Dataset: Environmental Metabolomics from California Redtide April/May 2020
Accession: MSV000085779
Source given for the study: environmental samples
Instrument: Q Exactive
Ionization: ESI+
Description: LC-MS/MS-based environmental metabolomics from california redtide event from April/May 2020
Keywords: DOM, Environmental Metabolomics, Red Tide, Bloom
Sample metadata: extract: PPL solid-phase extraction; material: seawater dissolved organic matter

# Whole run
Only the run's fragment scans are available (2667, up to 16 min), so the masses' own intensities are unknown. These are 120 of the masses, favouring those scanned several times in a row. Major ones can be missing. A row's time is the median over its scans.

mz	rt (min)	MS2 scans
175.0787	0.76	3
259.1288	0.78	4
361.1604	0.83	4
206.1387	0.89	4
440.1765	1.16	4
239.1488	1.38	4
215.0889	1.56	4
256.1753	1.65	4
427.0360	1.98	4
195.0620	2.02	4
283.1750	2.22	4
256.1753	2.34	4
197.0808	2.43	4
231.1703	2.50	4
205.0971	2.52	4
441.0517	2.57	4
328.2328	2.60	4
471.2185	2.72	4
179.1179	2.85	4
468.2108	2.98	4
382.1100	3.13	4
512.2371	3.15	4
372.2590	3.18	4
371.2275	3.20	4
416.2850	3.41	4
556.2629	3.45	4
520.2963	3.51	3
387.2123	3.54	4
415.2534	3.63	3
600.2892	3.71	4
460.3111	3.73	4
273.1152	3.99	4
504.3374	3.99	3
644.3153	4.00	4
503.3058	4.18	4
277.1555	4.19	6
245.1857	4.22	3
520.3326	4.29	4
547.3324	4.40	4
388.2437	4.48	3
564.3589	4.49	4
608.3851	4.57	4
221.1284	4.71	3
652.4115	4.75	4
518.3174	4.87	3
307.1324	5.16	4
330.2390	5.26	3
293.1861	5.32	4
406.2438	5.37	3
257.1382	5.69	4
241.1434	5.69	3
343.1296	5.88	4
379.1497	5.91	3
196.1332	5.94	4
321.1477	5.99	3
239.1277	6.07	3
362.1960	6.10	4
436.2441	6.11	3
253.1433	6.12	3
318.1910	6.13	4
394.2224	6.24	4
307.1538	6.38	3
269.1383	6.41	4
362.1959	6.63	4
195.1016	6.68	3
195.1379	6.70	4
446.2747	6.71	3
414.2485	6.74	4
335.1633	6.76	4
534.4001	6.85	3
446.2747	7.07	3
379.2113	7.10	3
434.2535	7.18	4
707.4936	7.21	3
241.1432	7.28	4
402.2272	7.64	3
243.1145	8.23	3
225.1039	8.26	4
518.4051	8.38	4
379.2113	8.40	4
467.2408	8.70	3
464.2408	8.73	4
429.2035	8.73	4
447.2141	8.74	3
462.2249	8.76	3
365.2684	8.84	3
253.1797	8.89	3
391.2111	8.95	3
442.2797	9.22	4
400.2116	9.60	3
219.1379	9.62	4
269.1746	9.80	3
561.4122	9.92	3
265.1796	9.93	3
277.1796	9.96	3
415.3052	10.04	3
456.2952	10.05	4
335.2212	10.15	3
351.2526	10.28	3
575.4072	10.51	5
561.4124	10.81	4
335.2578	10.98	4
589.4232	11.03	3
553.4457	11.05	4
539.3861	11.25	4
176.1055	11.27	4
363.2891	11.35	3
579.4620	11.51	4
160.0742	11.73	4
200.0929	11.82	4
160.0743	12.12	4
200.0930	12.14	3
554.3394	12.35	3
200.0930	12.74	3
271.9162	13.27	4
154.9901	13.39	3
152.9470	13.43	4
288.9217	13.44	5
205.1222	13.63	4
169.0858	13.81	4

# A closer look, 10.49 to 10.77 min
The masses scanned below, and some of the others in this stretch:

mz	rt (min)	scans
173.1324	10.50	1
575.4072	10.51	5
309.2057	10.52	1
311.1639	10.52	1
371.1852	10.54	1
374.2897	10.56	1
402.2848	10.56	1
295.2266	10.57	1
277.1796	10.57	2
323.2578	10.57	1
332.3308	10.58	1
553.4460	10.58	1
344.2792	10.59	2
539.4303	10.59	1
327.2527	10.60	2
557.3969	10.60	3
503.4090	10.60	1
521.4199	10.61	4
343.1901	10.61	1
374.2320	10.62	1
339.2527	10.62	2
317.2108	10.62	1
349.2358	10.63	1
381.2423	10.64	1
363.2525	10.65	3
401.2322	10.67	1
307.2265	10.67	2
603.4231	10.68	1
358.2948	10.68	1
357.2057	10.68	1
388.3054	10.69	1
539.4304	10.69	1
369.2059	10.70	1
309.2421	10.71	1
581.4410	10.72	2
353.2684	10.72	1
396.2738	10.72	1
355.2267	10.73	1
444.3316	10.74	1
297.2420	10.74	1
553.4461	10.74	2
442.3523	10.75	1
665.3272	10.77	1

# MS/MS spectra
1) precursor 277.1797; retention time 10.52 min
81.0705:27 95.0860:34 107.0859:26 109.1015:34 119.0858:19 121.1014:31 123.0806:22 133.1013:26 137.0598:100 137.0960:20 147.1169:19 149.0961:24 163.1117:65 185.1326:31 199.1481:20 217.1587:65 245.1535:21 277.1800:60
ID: Composition C17H25O3+; not identified further.
Peaks:
  81.0705 C6H9+
  95.0860 C7H11+
  107.0859 C8H11+
  109.1015 C8H13+
  119.0858 C9H11+
  137.0598 C8H9O2+
  137.0960 C9H13O+
  147.1169 C11H15+
  149.0961 C10H13O+
  163.1117 C11H15O+
  185.1326 C14H17+
  199.1481 C15H19+
  217.1587 C15H21O+
  245.1535 C16H21O2+
  277.1800 precursor

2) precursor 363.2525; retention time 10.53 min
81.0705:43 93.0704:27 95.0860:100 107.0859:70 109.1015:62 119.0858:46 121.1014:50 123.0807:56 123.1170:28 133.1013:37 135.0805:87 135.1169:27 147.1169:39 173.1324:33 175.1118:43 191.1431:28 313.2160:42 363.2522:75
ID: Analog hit: 5-[5-(acetyloxymethyl)-1,2,4a-trimethyl-7-oxo-3,4,8,8a-tetrahydro-2H-naphthalen-1-yl]-3-methylpentanoic acid | CC(=O)OCC1=CC(=O)CC2C1(C)CCC(C)C2(C)CCC(C)CC(=O)O | [M+H]+ | delta -15.9949 | -O. (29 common, 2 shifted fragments) So [M+H]+ of C22H34O4. The link is tentative.
Peaks:
  81.0705 C6H9+
  93.0704 C7H9+
  95.0860 C7H11+
  107.0859 C8H11+
  109.1015 C8H13+
  119.0858 C9H11+
  123.1170 C9H15+
  135.0805 C9H11O+
  135.1169 C10H15+
  147.1169 C11H15+
  173.1324 C13H17+
  175.1118 C12H15O+
  363.2522 precursor

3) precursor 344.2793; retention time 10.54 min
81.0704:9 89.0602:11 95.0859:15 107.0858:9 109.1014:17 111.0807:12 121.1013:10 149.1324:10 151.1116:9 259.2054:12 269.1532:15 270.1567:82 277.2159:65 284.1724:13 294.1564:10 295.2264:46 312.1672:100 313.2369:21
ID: Composition C19H38NO4+; not identified further.

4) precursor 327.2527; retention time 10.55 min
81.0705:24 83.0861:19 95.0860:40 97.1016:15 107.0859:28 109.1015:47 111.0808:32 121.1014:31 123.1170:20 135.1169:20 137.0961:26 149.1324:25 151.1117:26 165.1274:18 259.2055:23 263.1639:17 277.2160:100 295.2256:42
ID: C19H35O4+; most likely C19H34O4 as [M+H]+. No structure assigned.
Peaks:
  81.0705 C6H9+
  83.0861 C6H11+
  95.0860 C7H11+
  97.1016 C7H13+
  107.0859 C8H11+
  109.1015 C8H13+
  111.0808 C7H11O+
  123.1170 C9H15+
  135.1169 C10H15+
  137.0961 C9H13O+
  149.1324 C11H17+
  151.1117 C10H15O+
  165.1274 C11H17O+
  259.2055 C18H27O+
  277.2160 C18H29O2+

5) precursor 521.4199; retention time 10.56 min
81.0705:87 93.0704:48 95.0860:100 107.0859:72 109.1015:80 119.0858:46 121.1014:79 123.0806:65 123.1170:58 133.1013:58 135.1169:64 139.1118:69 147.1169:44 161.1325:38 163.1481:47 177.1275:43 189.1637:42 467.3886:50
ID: C32H57O5+; most likely C32H56O5 as [M+H]+. No structure assigned.
Peaks:
  81.0705 C6H9+
  93.0704 C7H9+
  95.0860 C7H11+
  107.0859 C8H11+
  109.1015 C8H13+
  119.0858 C9H11+
  123.1170 C9H15+
  135.1169 C10H15+
  139.1118 C9H15O+
  147.1169 C11H15+
  161.1325 C12H17+
  163.1481 C12H19+
  177.1275 C12H17O+
  189.1637 C14H21+
  467.3886 C32H51O2+

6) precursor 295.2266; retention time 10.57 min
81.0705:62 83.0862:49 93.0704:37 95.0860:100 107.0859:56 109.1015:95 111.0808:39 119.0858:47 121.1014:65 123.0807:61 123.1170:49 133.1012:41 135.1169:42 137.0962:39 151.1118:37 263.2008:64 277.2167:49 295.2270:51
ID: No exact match. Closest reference: FA 18:2 ([M+H-H2O]+ 263.2369), shifted by +31.9898 (+O2). 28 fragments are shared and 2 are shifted. That gives C18H31O3+. The link is tentative.
Peaks:
  81.0705 C6H9+
  83.0862 C6H11+
  93.0704 C7H9+
  95.0860 C7H11+
  107.0859 C8H11+
  109.1015 C8H13+
  111.0808 C7H11O+
  119.0858 C9H11+
  123.1170 C9H15+
  135.1169 C10H15+
  137.0962 C9H13O+
  151.1118 C10H15O+
  277.2167 C18H29O2+
  295.2270 precursor

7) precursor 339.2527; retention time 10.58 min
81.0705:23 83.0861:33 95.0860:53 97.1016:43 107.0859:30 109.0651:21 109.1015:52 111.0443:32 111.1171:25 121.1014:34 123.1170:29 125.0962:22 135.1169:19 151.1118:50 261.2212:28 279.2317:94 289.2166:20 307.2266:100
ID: Composition C20H35O4+; not identified further.
Peaks:
  81.0705 C6H9+
  83.0861 C6H11+
  95.0860 C7H11+
  97.1016 C7H13+
  107.0859 C8H11+
  109.0651 C7H9O+
  109.1015 C8H13+
  111.0443 C6H7O2+
  111.1171 C8H15+
  123.1170 C9H15+
  125.0962 C8H13O+
  135.1169 C10H15+
  151.1118 C10H15O+
  261.2212 C18H29O+
  279.2317 C18H31O2+
  289.2166 C19H29O2+
  307.2266 C19H31O3+

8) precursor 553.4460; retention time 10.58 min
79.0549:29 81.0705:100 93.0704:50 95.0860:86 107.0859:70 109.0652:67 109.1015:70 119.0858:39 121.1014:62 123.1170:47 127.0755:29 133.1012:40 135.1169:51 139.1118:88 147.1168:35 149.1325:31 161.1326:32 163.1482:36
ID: Fragments with one fitting formula: 163.1482 C12H19+, 161.1326 C12H17+, 149.1325 C11H17+, 147.1168 C11H15+, 139.1118 C9H15O+, 135.1169 C10H15+, 127.0755 C7H11O2+, 123.1170 C9H15+, 119.0858 C9H11+, 109.1015 C8H13+, 109.0652 C7H9O+, 107.0859 C8H11+, 95.0860 C7H11+, 93.0704 C7H9+.

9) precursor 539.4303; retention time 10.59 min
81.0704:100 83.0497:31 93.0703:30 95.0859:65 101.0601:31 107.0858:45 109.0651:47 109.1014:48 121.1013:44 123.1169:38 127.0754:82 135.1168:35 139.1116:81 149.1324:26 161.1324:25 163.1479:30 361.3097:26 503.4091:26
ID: Ion formula probably C32H59O6+. This ion alone may not settle the call.
Peaks:
  81.0704 C6H9+
  83.0497 C5H7O+
  93.0703 C7H9+
  95.0859 C7H11+
  101.0601 C5H9O2+
  107.0858 C8H11+
  109.0651 C7H9O+
  109.1014 C8H13+
  123.1169 C9H15+
  127.0754 C7H11O2+
  135.1168 C10H15+
  139.1116 C9H15O+
  149.1324 C11H17+
  161.1324 C12H17+
  163.1479 C12H19+
  361.3097 C24H41O2+
  503.4091 C32H55O4+

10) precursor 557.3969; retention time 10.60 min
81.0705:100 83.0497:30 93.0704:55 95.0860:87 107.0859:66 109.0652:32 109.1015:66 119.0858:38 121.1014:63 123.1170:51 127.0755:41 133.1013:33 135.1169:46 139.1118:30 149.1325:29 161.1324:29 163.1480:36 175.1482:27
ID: Fragments with one fitting formula: 163.1480 C12H19+, 161.1324 C12H17+, 149.1325 C11H17+, 139.1118 C9H15O+, 135.1169 C10H15+, 127.0755 C7H11O2+, 123.1170 C9H15+, 119.0858 C9H11+, 109.1015 C8H13+, 109.0652 C7H9O+, 107.0859 C8H11+, 95.0860 C7H11+, 93.0704 C7H9+, 83.0497 C5H7O+.

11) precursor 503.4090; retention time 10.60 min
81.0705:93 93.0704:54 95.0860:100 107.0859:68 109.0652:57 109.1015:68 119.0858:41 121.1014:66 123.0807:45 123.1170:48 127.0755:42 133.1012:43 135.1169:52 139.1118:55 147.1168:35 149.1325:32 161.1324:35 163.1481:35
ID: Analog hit: Panaxatriol | CC1(C)CCCC(C)(C2CCC3(C)C2C(O)CC2C4(C)CCC(O)C(C)(C)C4C(O)CC23C)O1 | [M+H-H2O]+ | delta +44.0262 | +C2H4O. 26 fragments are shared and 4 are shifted. That gives C32H55O4+. The link is tentative.
Peaks:
  81.0705 C6H9+
  93.0704 C7H9+
  95.0860 C7H11+
  107.0859 C8H11+
  109.0652 C7H9O+
  109.1015 C8H13+
  119.0858 C9H11+
  123.1170 C9H15+
  135.1169 C10H15+
  139.1118 C9H15O+
  147.1168 C11H15+
  149.1325 C11H17+
  161.1324 C12H17+
  163.1481 C12H19+

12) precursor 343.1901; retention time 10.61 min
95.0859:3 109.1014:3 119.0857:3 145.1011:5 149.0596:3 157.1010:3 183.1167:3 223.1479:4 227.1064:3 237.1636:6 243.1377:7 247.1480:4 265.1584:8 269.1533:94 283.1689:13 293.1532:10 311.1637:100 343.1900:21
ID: Composition C21H27O4+; not identified further.
Peaks:
  145.1011 C11H13+
  223.1479 C17H19+
  237.1636 C18H21+
  243.1377 C16H19O2+
  247.1480 C19H19+
  265.1584 C19H21O+
  269.1533 C18H21O2+
  283.1689 C19H23O2+
  293.1532 C20H21O2+
  311.1637 C20H23O3+
  343.1900 precursor

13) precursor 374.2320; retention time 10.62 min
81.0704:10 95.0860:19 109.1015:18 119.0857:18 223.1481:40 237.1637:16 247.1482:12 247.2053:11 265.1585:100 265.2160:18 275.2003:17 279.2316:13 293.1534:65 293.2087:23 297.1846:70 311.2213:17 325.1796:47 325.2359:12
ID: Ion formula probably C22H32NO4+.
Peaks:
  81.0704 C6H9+
  95.0860 C7H11+
  109.1015 C8H13+
  119.0857 C9H11+
  223.1481 C17H19+
  237.1637 C18H21+
  247.1482 C19H19+
  247.2053 C17H27O+
  265.1585 C19H21O+
  265.2160 C17H29O2+
  275.2003 C18H27O2+
  293.1534 C20H21O2+
  297.1846 C20H25O2+
  325.1796 C21H25O3+

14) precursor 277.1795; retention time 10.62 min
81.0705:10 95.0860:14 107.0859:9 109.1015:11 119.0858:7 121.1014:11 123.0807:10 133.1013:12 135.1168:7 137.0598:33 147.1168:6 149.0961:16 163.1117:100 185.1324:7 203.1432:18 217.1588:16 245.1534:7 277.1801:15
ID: Composition C17H25O3+; not identified further.
Peaks:
  81.0705 C6H9+
  95.0860 C7H11+
  107.0859 C8H11+
  109.1015 C8H13+
  119.0858 C9H11+
  135.1168 C10H15+
  137.0598 C8H9O2+
  147.1168 C11H15+
  149.0961 C10H13O+
  163.1117 C11H15O+
  185.1324 C14H17+
  203.1432 C14H19O+
  217.1588 C15H21O+
  245.1534 C16H21O2+
  277.1801 precursor

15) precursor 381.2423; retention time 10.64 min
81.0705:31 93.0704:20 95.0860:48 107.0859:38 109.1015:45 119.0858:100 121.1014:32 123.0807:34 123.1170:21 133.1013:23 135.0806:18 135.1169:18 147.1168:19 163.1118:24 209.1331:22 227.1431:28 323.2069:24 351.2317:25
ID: Composition C25H33O3+; not identified further.
Peaks:
  81.0705 C6H9+
  93.0704 C7H9+
  95.0860 C7H11+
  107.0859 C8H11+
  109.1015 C8H13+
  119.0858 C9H11+
  123.1170 C9H15+
  135.0806 C9H11O+
  135.1169 C10H15+
  147.1168 C11H15+
  163.1118 C11H15O+
  209.1331 C16H17+
  227.1431 C16H19O+
  351.2317 C24H31O2+

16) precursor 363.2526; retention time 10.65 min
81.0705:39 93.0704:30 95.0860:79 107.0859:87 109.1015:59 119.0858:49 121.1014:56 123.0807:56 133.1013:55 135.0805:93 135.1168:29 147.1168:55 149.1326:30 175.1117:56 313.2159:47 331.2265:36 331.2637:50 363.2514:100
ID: Composition C22H35O4+; not identified further.
Peaks:
  81.0705 C6H9+
  93.0704 C7H9+
  95.0860 C7H11+
  107.0859 C8H11+
  109.1015 C8H13+
  119.0858 C9H11+
  135.0805 C9H11O+
  135.1168 C10H15+
  147.1168 C11H15+
  149.1326 C11H17+
  175.1117 C12H15O+
  313.2159 C21H29O2+
  331.2265 C21H31O3+
  363.2514 precursor

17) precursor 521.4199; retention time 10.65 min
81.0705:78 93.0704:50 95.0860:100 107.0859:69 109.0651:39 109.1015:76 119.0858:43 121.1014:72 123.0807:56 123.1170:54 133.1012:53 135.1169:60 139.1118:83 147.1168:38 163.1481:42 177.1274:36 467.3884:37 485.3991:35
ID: C32H57O5+; most likely C32H56O5 as [M+H]+. No structure assigned.
Peaks:
  81.0705 C6H9+
  93.0704 C7H9+
  95.0860 C7H11+
  107.0859 C8H11+
  109.0651 C7H9O+
  109.1015 C8H13+
  119.0858 C9H11+
  123.1170 C9H15+
  135.1169 C10H15+
  139.1118 C9H15O+
  147.1168 C11H15+
  163.1481 C12H19+
  177.1274 C12H17O+
  467.3884 C32H51O2+
  485.3991 C32H53O3+

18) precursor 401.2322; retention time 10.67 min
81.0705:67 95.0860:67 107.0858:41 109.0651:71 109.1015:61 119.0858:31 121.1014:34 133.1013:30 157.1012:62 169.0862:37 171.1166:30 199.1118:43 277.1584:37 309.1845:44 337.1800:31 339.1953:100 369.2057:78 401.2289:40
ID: Ion formula probably C24H33O5+.
Peaks:
  81.0705 C6H9+
  95.0860 C7H11+
  107.0858 C8H11+
  109.0651 C7H9O+
  109.1015 C8H13+
  119.0858 C9H11+
  157.1012 C12H13+
  169.0862 C9H13O3+
  171.1166 C13H15+
  199.1118 C14H15O+
  309.1845 C21H25O2+
  337.1800 C22H25O3+
  339.1953 C22H27O3+
  369.2057 C23H29O4+
  401.2289 precursor

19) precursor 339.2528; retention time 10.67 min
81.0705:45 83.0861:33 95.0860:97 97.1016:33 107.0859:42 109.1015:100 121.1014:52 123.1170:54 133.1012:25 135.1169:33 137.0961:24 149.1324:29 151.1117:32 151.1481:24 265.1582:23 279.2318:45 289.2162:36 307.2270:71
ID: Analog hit: FA 18:1;O methyl ester | [M+H-H2O]+ | delta +43.9898 | +CO2. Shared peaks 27, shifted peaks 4. That gives C20H35O4+. The link is tentative.
Peaks:
  81.0705 C6H9+
  83.0861 C6H11+
  95.0860 C7H11+
  97.1016 C7H13+
  107.0859 C8H11+
  109.1015 C8H13+
  123.1170 C9H15+
  135.1169 C10H15+
  137.0961 C9H13O+
  149.1324 C11H17+
  151.1117 C10H15O+
  151.1481 C11H19+
  289.2162 C19H29O2+
  307.2270 C19H31O3+

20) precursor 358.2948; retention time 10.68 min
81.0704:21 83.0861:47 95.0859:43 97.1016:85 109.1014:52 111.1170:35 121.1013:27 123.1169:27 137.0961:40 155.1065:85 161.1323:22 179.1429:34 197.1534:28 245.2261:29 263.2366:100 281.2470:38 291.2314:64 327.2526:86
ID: C20H40NO4+; most likely C20H36O4 as [M+NH4]+. No structure assigned.
Peaks:
  81.0704 C6H9+
  83.0861 C6H11+
  95.0859 C7H11+
  97.1016 C7H13+
  109.1014 C8H13+
  111.1170 C8H15+
  123.1169 C9H15+
  137.0961 C9H13O+
  155.1065 C9H15O2+
  161.1323 C12H17+
  179.1429 C12H19O+
  197.1534 C12H21O2+
  245.2261 C18H29+
  263.2366 C18H31O+
  281.2470 C18H33O2+
  291.2314 C19H31O2+
  327.2526 C19H35O4+

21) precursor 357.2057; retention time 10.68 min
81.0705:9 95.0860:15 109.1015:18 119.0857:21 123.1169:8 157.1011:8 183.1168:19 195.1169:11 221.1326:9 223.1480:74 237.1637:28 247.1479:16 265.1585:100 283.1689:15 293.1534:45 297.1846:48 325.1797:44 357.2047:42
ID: Composition C22H29O4+; not identified further.
Peaks:
  81.0705 C6H9+
  95.0860 C7H11+
  109.1015 C8H13+
  119.0857 C9H11+
  123.1169 C9H15+
  157.1011 C12H13+
  183.1168 C14H15+
  195.1169 C15H15+
  221.1326 C17H17+
  223.1480 C17H19+
  237.1637 C18H21+
  247.1479 C19H19+
  265.1585 C19H21O+
  283.1689 C19H23O2+
  293.1534 C20H21O2+
  297.1846 C20H25O2+
  325.1797 C21H25O3+
  357.2047 precursor

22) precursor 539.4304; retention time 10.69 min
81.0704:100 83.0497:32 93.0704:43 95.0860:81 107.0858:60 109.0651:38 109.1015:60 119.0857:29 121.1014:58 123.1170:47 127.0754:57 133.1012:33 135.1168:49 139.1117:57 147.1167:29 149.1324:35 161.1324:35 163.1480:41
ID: Ion formula probably C32H59O6+. This ion alone may not settle the call.
Peaks:
  81.0704 C6H9+
  83.0497 C5H7O+
  93.0704 C7H9+
  95.0860 C7H11+
  107.0858 C8H11+
  109.0651 C7H9O+
  109.1015 C8H13+
  119.0857 C9H11+
  123.1170 C9H15+
  127.0754 C7H11O2+
  135.1168 C10H15+
  139.1117 C9H15O+
  147.1167 C11H15+
  149.1324 C11H17+
  161.1324 C12H17+
  163.1480 C12H19+

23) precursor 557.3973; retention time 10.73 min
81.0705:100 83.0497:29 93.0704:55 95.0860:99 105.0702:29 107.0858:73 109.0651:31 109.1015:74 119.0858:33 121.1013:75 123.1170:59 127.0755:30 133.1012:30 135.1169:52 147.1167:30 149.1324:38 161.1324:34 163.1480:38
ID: Fragments with one fitting formula: 163.1480 C12H19+, 161.1324 C12H17+, 149.1324 C11H17+, 147.1167 C11H15+, 135.1169 C10H15+, 127.0755 C7H11O2+, 123.1170 C9H15+, 119.0858 C9H11+, 109.1015 C8H13+, 109.0651 C7H9O+, 107.0858 C8H11+, 105.0702 C8H9+, 95.0860 C7H11+, 93.0704 C7H9+, 83.0497 C5H7O+, 81.0705 C6H9+. Tentative formulas, best first: C38H53O3+ 0.31.

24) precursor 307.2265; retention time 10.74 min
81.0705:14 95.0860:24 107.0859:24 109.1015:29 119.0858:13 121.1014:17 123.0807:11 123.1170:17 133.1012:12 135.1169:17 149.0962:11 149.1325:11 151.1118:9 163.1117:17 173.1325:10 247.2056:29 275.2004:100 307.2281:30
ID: Composition C19H31O3+; not identified further.
Peaks:
  81.0705 C6H9+
  95.0860 C7H11+
  107.0859 C8H11+
  109.1015 C8H13+
  119.0858 C9H11+
  123.1170 C9H15+
  135.1169 C10H15+
  149.0962 C10H13O+
  149.1325 C11H17+
  151.1118 C10H15O+
  163.1117 C11H15O+
  173.1325 C13H17+
  247.2056 C17H27O+
  275.2004 C18H27O2+
  307.2281 precursor

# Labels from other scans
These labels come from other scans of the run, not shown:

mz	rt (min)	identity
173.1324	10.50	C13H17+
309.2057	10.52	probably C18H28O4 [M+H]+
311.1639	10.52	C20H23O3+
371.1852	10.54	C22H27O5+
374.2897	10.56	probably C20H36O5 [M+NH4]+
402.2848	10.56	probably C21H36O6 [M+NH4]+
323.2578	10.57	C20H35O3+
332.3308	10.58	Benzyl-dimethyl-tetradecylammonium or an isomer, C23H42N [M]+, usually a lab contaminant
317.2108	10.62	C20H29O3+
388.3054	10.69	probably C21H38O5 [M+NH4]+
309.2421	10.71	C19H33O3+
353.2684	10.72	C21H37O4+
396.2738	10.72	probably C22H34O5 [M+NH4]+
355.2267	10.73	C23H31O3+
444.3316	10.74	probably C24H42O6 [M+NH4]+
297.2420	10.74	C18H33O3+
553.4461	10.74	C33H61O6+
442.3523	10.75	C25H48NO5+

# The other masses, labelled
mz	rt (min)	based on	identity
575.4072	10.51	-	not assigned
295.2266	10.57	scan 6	C18H31O3+
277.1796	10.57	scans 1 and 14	C17H25O3+
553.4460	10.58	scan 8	not assigned
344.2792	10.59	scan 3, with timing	probably [M+NH4]+ of the molecule that gives 327.2527 (C19H34O4)
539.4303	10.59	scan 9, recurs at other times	tentatively C32H59O6+ (perhaps background, or a peak's tail)
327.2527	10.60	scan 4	probably C19H34O4 [M+H]+
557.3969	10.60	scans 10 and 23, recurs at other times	not assigned (perhaps background, or a peak's tail)
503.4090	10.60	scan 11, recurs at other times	C32H55O4+ (perhaps background, or a peak's tail)
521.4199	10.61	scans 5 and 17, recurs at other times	probably C32H56O5 [M+H]+ (perhaps background, or a peak's tail)
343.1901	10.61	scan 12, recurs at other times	C21H27O4+ (perhaps background, or a peak's tail)
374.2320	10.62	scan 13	tentatively C22H32NO4+
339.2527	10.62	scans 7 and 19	C20H35O4+
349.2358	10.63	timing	probably [M+Na]+ of the molecule that gives 327.2527 (C19H34O4)
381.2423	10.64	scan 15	C25H33O3+
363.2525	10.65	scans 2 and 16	probably C22H34O4 [M+H]+
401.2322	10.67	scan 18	tentatively C24H33O5+
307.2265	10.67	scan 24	C19H31O3+
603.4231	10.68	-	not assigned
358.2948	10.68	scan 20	probably C20H36O4 [M+NH4]+
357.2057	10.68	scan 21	C22H29O4+
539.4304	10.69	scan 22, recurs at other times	tentatively C32H59O6+ (perhaps background, or a peak's tail)
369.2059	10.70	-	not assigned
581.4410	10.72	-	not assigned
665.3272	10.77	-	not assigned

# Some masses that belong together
- At 10.60 min, 3 masses probably come from one molecule, C19H34O4: 327.2527 [M+H]+, 349.2358 [M+Na]+ and 344.2792 [M+NH4]+.